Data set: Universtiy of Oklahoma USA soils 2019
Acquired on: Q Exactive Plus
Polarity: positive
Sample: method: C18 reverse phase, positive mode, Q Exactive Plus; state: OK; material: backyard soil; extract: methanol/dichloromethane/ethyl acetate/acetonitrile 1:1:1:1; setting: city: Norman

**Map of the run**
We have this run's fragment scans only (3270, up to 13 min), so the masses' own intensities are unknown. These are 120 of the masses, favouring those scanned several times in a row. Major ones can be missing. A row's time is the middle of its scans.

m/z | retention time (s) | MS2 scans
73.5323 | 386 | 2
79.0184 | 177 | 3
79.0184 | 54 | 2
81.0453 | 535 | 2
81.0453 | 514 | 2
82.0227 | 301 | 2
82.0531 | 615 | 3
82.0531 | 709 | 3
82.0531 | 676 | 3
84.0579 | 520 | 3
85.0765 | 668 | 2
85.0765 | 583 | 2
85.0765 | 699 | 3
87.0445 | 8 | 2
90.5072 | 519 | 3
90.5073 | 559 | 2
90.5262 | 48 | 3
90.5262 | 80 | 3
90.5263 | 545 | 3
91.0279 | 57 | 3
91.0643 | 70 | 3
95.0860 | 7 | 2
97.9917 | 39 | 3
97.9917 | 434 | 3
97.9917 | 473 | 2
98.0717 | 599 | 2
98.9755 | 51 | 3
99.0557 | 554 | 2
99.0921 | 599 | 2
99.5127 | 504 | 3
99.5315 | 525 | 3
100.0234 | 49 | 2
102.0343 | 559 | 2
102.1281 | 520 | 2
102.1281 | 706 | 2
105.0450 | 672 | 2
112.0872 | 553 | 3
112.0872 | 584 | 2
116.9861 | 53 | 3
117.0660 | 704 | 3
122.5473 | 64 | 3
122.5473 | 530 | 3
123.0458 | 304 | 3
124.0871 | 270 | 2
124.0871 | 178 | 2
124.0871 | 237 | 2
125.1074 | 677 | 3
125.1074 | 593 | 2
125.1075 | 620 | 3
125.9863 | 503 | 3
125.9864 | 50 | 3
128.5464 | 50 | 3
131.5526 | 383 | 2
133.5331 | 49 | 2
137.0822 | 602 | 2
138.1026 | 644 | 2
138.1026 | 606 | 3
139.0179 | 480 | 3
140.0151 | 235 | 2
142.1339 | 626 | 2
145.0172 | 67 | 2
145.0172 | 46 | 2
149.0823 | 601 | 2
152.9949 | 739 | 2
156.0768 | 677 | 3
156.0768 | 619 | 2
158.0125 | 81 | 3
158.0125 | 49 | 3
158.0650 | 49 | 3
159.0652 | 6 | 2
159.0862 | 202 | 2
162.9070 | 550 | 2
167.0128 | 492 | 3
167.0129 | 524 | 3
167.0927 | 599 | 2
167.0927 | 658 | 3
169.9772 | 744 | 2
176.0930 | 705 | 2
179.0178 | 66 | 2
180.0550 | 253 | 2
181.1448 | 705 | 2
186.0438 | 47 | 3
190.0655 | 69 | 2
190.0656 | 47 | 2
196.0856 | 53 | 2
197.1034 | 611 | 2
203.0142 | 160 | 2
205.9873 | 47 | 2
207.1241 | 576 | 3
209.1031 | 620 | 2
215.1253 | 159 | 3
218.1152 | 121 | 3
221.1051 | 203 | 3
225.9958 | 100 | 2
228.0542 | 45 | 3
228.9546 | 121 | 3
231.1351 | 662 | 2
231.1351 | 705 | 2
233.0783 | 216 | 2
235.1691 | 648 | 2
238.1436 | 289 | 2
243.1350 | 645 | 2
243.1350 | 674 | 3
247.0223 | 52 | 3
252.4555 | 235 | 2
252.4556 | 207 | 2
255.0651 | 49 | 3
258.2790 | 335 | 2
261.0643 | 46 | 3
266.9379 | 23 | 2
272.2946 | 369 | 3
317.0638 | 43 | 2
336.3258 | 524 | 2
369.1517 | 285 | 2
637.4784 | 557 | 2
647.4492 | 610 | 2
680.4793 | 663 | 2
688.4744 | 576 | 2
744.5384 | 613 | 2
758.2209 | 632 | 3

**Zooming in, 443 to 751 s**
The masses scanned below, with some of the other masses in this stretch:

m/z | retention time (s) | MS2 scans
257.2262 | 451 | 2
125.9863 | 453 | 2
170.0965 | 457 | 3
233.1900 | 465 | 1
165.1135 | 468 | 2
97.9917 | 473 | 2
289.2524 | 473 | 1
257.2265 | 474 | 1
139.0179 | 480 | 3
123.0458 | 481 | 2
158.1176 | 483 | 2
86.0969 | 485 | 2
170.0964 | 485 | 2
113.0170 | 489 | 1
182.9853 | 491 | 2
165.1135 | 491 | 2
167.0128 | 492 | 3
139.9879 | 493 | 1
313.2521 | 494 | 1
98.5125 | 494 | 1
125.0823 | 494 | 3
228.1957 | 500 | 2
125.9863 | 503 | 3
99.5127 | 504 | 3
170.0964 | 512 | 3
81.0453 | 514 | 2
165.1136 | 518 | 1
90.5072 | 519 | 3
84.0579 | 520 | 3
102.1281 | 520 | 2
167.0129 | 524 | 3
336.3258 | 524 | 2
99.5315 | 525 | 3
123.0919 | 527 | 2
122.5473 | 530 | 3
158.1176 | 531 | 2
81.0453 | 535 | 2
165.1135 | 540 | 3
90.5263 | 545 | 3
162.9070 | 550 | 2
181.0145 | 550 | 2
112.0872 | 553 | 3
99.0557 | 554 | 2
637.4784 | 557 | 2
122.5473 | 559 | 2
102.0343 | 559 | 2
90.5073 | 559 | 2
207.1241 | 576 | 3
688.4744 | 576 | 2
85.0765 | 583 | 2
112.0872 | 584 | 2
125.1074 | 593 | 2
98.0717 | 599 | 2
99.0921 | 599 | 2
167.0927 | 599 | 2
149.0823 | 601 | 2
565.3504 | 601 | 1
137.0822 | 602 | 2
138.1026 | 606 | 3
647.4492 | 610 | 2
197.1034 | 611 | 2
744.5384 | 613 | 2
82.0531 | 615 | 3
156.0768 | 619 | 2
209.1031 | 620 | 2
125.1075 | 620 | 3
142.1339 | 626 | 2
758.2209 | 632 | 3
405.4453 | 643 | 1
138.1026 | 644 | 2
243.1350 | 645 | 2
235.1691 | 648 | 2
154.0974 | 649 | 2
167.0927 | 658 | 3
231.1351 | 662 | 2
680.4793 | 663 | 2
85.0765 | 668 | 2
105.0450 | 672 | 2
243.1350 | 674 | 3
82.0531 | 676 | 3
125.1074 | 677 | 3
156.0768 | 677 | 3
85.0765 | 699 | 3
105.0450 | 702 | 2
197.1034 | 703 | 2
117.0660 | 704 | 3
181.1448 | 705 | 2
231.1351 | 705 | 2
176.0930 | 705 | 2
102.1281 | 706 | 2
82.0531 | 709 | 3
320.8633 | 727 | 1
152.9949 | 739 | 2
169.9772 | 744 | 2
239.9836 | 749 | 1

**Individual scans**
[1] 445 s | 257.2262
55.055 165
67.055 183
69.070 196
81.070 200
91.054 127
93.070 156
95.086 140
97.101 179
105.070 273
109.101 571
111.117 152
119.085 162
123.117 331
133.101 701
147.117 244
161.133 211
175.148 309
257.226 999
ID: Ion formula C19H29+; adduct and structure open.
Peaks:
  257.226: precursor
  175.148: C13H19+ (loss of C6H10)
  161.133: C12H17+ (loss of C7H12)
  147.117: C11H15+
  133.101: C10H13+
  123.117: C9H15+
  119.085: C9H11+
  111.117: C8H15+
  109.101: C8H13+
  105.070: C8H9+
  97.101: C7H13+
  95.086: C7H11+
  93.070: C7H9+
  91.054: C7H7+
  81.070: C6H9+
  69.070: C5H9+
  67.055: C5H7+
  55.055: C4H7+

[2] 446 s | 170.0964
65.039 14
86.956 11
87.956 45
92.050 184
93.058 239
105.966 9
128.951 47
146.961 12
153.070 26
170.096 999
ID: Ion formula C12H12N+; adduct and structure open.
Peaks:
  170.096: precursor
  153.070: C12H9+ (loss of NH3)
  93.058: C6H7N+•
  92.050: C6H6N+ (loss of C6H6)
  65.039: C5H5+

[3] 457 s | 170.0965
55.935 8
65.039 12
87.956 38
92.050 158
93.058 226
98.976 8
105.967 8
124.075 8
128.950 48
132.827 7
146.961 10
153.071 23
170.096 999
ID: Ion formula C12H12N+; adduct and structure open.
Peaks:
  170.096: precursor
  153.071: C12H9+ (loss of NH3)
  93.058: C6H7N+•
  92.050: C6H6N+ (loss of C6H6)
  65.039: C5H5+

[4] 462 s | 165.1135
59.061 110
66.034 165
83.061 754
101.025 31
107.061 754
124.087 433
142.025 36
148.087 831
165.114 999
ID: Ion formula C8H13N4+; adduct and structure open.
Peaks:
  165.114: precursor
  148.087: C8H10N3+ (loss of NH3)
  124.087: C6H10N3+ (loss of C2H3N)
  107.061: C6H7N2+ (loss of C2H6N2)
  83.061: C4H7N2+ (loss of C4H6N2)
  66.034: C4H4N+ (loss of C4H9N3)
  59.061: C2H7N2+

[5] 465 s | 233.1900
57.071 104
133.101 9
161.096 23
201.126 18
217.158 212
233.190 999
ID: Likely formula C16H24O ([M+H]+, ion C16H25O+).
Peaks:
  233.190: precursor
  217.158: C15H21O+ (loss of CH4)
  161.096: C11H13O+ (loss of C5H12)
  133.101: C10H13+
  57.071: C4H9+
Structure candidates for C16H24O [M+H]+, most likely first:
  1-(3,5-ditert-butylphenyl)ethanone, CC(=O)c1cc(C(C)(C)C)cc(C(C)(C)C)c1 (0.08)
  2,6-ditert-butyl-4-ethenylphenol, C=Cc1cc(C(C)(C)C)c(O)c(C(C)(C)C)c1 (0.08)
  not listed (0.84)

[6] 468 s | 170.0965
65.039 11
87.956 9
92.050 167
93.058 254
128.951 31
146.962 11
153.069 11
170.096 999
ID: Ion formula C12H12N+; adduct and structure open. Class: Benzene and substituted derivatives.
Peaks:
  170.096: precursor
  153.069: C12H9+ (loss of NH3)
  93.058: C6H7N+•
  92.050: C6H6N+ (loss of C6H6)
  65.039: C5H5+

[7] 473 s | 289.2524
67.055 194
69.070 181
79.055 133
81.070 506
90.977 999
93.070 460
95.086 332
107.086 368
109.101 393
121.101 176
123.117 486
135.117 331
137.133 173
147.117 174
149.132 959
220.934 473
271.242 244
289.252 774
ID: Ion formula C20H33O+; adduct and structure open.
Peaks:
  289.252: precursor
  271.242: C20H31+ (loss of H2O)
  149.132: C11H17+
  147.117: C11H15+
  137.133: C10H17+
  135.117: C10H15+
  123.117: C9H15+
  121.101: C9H13+
  109.101: C8H13+
  107.086: C8H11+
  95.086: C7H11+
  93.070: C7H9+
  81.070: C6H9+
  79.055: C6H7+
  69.070: C5H9+
  67.055: C5H7+

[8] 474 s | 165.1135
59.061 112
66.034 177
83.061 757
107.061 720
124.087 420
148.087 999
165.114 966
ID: Ion formula C8H13N4+; adduct and structure open.
Peaks:
  165.114: precursor
  148.087: C8H10N3+ (loss of NH3)
  124.087: C6H10N3+ (loss of C2H3N)
  107.061: C6H7N2+ (loss of C2H6N2)
  83.061: C4H7N2+ (loss of C4H6N2)
  66.034: C4H4N+ (loss of C4H9N3)
  59.061: C2H7N2+

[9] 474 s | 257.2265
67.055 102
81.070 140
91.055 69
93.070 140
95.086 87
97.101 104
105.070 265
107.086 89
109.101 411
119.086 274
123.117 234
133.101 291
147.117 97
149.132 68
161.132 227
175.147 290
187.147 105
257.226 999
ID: Ion formula C19H29+; adduct and structure open.
Peaks:
  257.226: precursor
  187.147: C14H19+ (loss of C5H10)
  175.147: C13H19+ (loss of C6H10)
  161.132: C12H17+ (loss of C7H12)
  149.132: C11H17+
  147.117: C11H15+
  133.101: C10H13+
  123.117: C9H15+
  119.086: C9H11+
  109.101: C8H13+
  107.086: C8H11+
  105.070: C8H9+
  97.101: C7H13+
  95.086: C7H11+
  93.070: C7H9+
  91.055: C7H7+
  81.070: C6H9+
  67.055: C5H7+

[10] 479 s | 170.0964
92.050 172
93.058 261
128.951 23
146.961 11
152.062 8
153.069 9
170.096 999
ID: Ion formula C12H12N+; adduct and structure open.
Peaks:
  170.096: precursor
  93.058: C6H7N+•
  92.050: C6H6N+ (loss of C6H6)

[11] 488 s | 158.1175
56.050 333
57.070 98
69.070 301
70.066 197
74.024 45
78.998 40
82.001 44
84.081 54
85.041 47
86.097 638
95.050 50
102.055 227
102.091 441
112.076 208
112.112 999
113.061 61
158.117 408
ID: Likely formula C8H15NO2 ([M+H]+, ion C8H16NO2+).
Peaks:
  158.117: precursor
  113.061: C6H9O2+ (loss of C2H7N)
  112.112: C7H14N+ (loss of CH2O2)
  112.076: C6H10NO+ (loss of C2H6O)
  102.091: C5H12NO+ (loss of C3H4O)
  102.055: C4H8NO2+ (loss of C4H8)
  95.050: C6H7O+
  86.097: C5H12N+ (loss of C3H4O2)
  84.081: C5H10N+ (loss of C3H6O2)
  74.024: C2H4NO2+ (loss of C6H12)
  70.066: C4H8N+ (loss of C4H8O2)
  69.070: C5H9+ (loss of C3H7NO2)
  57.070: C4H9+
  56.050: C3H6N+
Structure candidates for C8H15NO2 [M+H]+, most likely first:
  2-(ethenylamino)-4-methylpentanoic acid, C=CNC(CC(C)C)C(=O)O (0.13)
  2-methyl-4-(2-methylpropyl)-1,3-oxazolidin-5-one, CC(C)CC1NC(C)OC1=O (0.04)
  not listed (0.83)

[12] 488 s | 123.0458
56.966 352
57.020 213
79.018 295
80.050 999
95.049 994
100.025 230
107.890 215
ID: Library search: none. No confident formula. Fragments with one fitting formula: 79.018 C5H3O+.

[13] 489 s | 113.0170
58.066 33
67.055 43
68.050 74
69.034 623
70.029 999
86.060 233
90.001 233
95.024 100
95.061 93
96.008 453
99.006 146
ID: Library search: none. No confident formula.

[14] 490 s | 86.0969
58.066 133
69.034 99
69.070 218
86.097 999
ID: Likely formula C5H11N ([M+H]+, ion C5H12N+).
Peaks:
  86.097: precursor
  69.070: C5H9+ (loss of NH3)
  58.066: C3H8N+ (loss of C2H4)
Structure candidates for C5H11N [M+H]+, most likely first:
  Piperidine, C1CCNCC1 (0.20)
  3-methylbutan-1-imine, CC(C)CC=N (0.10)
  2-methylbutan-1-imine, CCC(C)C=N (0.04)
  not listed (0.66)

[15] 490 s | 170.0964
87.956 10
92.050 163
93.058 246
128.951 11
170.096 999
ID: Ion formula C12H12N+; adduct and structure open. Class: Benzene and substituted derivatives.
Peaks:
  170.096: precursor
  93.058: C6H7N+•
  92.050: C6H6N+ (loss of C6H6)

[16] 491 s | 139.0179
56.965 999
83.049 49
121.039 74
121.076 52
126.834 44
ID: Reads as inorganic or metal-containing ion.

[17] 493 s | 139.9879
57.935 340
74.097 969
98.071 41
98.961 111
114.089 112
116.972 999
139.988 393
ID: Reads as inorganic or metal-containing ion. A better scan would help confirm this.

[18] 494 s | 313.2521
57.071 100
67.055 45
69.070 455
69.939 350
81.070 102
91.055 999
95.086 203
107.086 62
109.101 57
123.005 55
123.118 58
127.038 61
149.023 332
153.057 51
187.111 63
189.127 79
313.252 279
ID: Best ion formula, uncertain: C22H33O+.
Peaks:
  313.252: precursor
  189.127: C13H17O+
  187.111: C13H15O+
  123.118: C9H15+
  109.101: C8H13+
  107.086: C8H11+
  95.086: C7H11+
  91.055: C7H7+
  81.070: C6H9+
  69.070: C5H9+
  67.055: C5H7+
  57.071: C4H9+

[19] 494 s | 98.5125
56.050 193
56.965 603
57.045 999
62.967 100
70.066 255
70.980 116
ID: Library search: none. No confident formula.

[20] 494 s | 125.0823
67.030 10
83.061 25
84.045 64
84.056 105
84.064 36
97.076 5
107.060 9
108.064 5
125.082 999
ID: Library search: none. No confident formula. Fragments with one fitting formula: 84.045 C4H6NO+, 83.061 C4H7N2+, 67.030 C3H3N2+. Often a marker: 84.045 (glutamate or glutamine fragment); isomers are possible.

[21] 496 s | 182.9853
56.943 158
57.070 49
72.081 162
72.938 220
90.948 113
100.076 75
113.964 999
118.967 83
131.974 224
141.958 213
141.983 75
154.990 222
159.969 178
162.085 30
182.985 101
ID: Reads as inorganic or metal-containing ion.

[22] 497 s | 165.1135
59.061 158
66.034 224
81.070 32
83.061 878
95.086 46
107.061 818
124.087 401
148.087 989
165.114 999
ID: Ion formula C8H13N4+; adduct and structure open.
Peaks:
  165.114: precursor
  148.087: C8H10N3+ (loss of NH3)
  124.087: C6H10N3+ (loss of C2H3N)
  107.061: C6H7N2+ (loss of C2H6N2)
  83.061: C4H7N2+ (loss of C4H6N2)
  66.034: C4H4N+ (loss of C4H9N3)
  59.061: C2H7N2+

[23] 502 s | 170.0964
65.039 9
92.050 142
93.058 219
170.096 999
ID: Ion formula C12H12N+; adduct and structure open.
Peaks:
  170.096: precursor
  93.058: C6H7N+•
  92.050: C6H6N+ (loss of C6H6)
  65.039: C5H5+

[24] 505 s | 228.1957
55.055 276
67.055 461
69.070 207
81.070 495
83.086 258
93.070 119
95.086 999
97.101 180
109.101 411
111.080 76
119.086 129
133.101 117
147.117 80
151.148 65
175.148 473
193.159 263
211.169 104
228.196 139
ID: Ion formula C13H26NO2+; adduct and structure open.
Peaks:
  228.196: precursor
  211.169: C13H23O2+ (loss of NH3)
  193.159: C13H21O+ (loss of H2O + NH3)
  175.148: C13H19+ (loss of 2 H2O + NH3)
  151.148: C11H19+ (loss of C2H7NO2)
  147.117: C11H15+
  133.101: C10H13+
  119.086: C9H11+
  111.080: C7H11O+
  109.101: C8H13+
  97.101: C7H13+
  95.086: C7H11+
  93.070: C7H9+
  83.086: C6H11+
  81.070: C6H9+
  69.070: C5H9+
  67.055: C5H7+
  55.055: C4H7+

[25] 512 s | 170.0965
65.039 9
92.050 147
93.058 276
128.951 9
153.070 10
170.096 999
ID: Putatively Diphenylamine (C12H11N, [M+H]+): c1ccc(Nc2ccccc2)cc1.
Peaks:
  170.096: precursor
  153.070: C12H9+ (loss of NH3)
  93.058: C6H7N+•
  92.050: C6H6N+ (piece *Nc1ccccc1)
  65.039: C5H5+

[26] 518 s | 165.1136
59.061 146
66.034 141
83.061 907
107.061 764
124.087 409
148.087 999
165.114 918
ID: Ion formula C8H13N4+; adduct and structure open.
Peaks:
  165.114: precursor
  148.087: C8H10N3+ (loss of NH3)
  124.087: C6H10N3+ (loss of C2H3N)
  107.061: C6H7N2+ (loss of C2H6N2)
  83.061: C4H7N2+ (loss of C4H6N2)
  66.034: C4H4N+ (loss of C4H9N3)
  59.061: C2H7N2+

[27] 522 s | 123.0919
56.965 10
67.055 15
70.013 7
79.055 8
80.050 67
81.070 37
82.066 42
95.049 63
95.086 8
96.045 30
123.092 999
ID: Ion formula C7H11N2+; adduct and structure open.
Peaks:
  123.092: precursor
  82.066: C5H8N+ (loss of C2H3N)
  81.070: C6H9+ (loss of CH2N2)
  80.050: C5H6N+ (loss of C2H5N)
  79.055: C6H7+ (loss of CH4N2)
  67.055: C5H7+ (loss of C2H4N2)

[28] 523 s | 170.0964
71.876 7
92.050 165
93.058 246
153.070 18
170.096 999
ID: Ion formula C12H12N+; adduct and structure open.
Peaks:
  170.096: precursor
  153.070: C12H9+ (loss of NH3)
  93.058: C6H7N+•
  92.050: C6H6N+ (loss of C6H6)

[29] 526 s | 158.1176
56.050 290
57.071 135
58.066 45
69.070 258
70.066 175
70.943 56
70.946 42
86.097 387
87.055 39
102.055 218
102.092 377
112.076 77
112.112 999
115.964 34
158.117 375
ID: Likely formula C8H15NO2 ([M+H]+, ion C8H16NO2+).
Peaks:
  158.117: precursor
  112.112: C7H14N+ (loss of CH2O2)
  112.076: C6H10NO+ (loss of C2H6O)
  102.092: C5H12NO+ (loss of C3H4O)
  102.055: C4H8NO2+ (loss of C4H8)
  86.097: C5H12N+ (loss of C3H4O2)
  70.066: C4H8N+ (loss of C4H8O2)
  69.070: C5H9+ (loss of C3H7NO2)
  58.066: C3H8N+
  57.071: C4H9+
  56.050: C3H6N+
Structure candidates for C8H15NO2 [M+H]+, most likely first:
  2-(ethenylamino)-4-methylpentanoic acid, C=CNC(CC(C)C)C(=O)O (0.13)
  2-methyl-4-(2-methylpropyl)-1,3-oxazolidin-5-one, CC(C)CC1NC(C)OC1=O (0.04)
  not listed (0.83)

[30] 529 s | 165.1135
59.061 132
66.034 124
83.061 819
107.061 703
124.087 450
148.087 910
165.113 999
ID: Ion formula C8H13N4+; adduct and structure open.
Peaks:
  165.113: precursor
  148.087: C8H10N3+ (loss of NH3)
  124.087: C6H10N3+ (loss of C2H3N)
  107.061: C6H7N2+ (loss of C2H6N2)
  83.061: C4H7N2+ (loss of C4H6N2)
  66.034: C4H4N+ (loss of C4H9N3)
  59.061: C2H7N2+

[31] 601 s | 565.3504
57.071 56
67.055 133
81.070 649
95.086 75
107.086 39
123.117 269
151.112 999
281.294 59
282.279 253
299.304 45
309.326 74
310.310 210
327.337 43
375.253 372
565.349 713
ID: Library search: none. No confident formula. Fragments with one fitting formula: 123.117 C9H15+, 95.086 C7H11+, 81.070 C6H9+, 67.055 C5H7+, 57.071 C4H9+.

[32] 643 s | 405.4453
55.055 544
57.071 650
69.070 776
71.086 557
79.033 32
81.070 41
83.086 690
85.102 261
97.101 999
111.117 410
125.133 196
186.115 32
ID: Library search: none. Ranked ion formulas (unconfirmed): C29H57+, score 0.89. Assuming C29H57+: fragment formulas: 125.133 C9H17+, 111.117 C8H15+, 97.101 C7H13+, 85.102 C6H13+, 83.086 C6H11+, 81.070 C6H9+, 71.086 C5H11+, 69.070 C5H9+, 57.071 C4H9+, 55.055 C4H7+.

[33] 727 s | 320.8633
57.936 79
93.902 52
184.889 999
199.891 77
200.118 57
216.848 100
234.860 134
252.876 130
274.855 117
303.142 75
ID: Reads as inorganic or metal-containing ion.

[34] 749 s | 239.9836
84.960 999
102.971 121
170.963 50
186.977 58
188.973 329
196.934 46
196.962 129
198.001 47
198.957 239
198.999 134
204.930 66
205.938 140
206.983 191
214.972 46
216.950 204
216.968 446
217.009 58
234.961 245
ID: Reads as inorganic or metal-containing ion.

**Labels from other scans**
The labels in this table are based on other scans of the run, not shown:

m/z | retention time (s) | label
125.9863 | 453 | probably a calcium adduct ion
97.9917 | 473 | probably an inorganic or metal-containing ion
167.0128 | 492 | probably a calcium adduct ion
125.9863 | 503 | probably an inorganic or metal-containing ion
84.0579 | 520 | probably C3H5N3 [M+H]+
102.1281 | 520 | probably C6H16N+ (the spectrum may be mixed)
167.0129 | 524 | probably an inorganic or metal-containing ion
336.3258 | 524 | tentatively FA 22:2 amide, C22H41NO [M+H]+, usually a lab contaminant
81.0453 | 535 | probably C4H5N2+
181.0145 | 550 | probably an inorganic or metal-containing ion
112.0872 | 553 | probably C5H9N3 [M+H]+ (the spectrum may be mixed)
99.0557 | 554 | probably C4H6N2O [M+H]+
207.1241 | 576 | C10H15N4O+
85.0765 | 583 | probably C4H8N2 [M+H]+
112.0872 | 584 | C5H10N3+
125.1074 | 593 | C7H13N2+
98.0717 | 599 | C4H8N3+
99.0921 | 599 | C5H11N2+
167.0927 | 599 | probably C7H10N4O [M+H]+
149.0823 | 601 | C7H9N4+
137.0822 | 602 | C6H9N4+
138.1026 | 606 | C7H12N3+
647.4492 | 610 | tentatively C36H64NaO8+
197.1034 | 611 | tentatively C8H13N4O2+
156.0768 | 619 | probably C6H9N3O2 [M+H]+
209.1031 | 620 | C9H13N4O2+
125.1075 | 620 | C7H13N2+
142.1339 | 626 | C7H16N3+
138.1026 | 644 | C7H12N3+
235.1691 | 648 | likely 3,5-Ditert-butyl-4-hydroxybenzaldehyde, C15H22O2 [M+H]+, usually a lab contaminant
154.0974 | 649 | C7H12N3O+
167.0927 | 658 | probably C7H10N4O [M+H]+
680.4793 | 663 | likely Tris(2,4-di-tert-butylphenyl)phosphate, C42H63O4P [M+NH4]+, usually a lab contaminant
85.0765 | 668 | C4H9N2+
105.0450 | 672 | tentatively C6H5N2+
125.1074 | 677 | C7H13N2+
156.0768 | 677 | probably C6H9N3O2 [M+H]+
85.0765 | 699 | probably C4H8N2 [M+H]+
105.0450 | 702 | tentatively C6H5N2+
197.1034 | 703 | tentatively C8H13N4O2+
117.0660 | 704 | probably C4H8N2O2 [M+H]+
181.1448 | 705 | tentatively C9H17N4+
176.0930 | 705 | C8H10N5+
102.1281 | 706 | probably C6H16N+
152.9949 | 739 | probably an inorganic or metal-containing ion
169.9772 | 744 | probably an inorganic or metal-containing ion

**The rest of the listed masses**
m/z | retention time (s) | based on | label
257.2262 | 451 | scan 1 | C19H29+
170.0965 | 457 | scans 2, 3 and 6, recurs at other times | C12H12N+ (perhaps background, or a peak's tail)
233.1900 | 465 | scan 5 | probably C16H24O [M+H]+
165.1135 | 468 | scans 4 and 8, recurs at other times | C8H13N4+ (perhaps background, or a peak's tail)
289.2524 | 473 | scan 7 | C20H33O+
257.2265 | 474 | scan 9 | C19H29+
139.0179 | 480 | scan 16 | probably an inorganic or metal-containing ion
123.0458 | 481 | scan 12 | not assigned
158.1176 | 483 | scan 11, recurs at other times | probably C8H15NO2 [M+H]+ (perhaps background, or a peak's tail)
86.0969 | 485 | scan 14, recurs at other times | probably C5H11N [M+H]+ (perhaps background, or a peak's tail)
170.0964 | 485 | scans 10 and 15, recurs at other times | C12H12N+ (perhaps background, or a peak's tail)
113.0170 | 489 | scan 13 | not assigned
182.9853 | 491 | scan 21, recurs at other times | probably an inorganic or metal-containing ion (perhaps background, or a peak's tail)
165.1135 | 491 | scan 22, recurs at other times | C8H13N4+ (perhaps background, or a peak's tail)
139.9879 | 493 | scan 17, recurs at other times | probably an inorganic or metal-containing ion (perhaps background, or a peak's tail)
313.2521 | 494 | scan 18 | tentatively C22H33O+
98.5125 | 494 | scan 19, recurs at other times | not assigned (perhaps background, or a peak's tail)
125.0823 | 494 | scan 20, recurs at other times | not assigned (perhaps background, or a peak's tail)
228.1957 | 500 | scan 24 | C13H26NO2+
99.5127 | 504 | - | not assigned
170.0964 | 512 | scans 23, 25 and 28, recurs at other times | putatively Diphenylamine, C12H11N [M+H]+ (perhaps background, or a peak's tail)
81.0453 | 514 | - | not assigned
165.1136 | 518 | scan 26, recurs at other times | C8H13N4+ (perhaps background, or a peak's tail)
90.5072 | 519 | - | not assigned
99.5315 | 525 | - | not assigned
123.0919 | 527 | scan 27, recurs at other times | C7H11N2+ (perhaps background, or a peak's tail)
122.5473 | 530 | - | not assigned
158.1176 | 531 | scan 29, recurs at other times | probably C8H15NO2 [M+H]+ (perhaps background, or a peak's tail)
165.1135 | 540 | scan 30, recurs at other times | C8H13N4+ (perhaps background, or a peak's tail)
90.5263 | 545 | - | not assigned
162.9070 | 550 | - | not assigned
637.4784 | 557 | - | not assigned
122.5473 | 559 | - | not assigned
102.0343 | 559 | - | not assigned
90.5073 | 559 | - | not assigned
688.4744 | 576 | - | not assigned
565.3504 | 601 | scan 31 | not assigned
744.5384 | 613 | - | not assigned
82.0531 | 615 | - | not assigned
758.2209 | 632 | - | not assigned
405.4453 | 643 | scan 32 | not assigned
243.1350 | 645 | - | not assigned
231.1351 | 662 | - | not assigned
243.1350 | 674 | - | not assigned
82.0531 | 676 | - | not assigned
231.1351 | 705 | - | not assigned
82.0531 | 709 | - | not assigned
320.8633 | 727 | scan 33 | probably an inorganic or metal-containing ion
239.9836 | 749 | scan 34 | probably an inorganic or metal-containing ion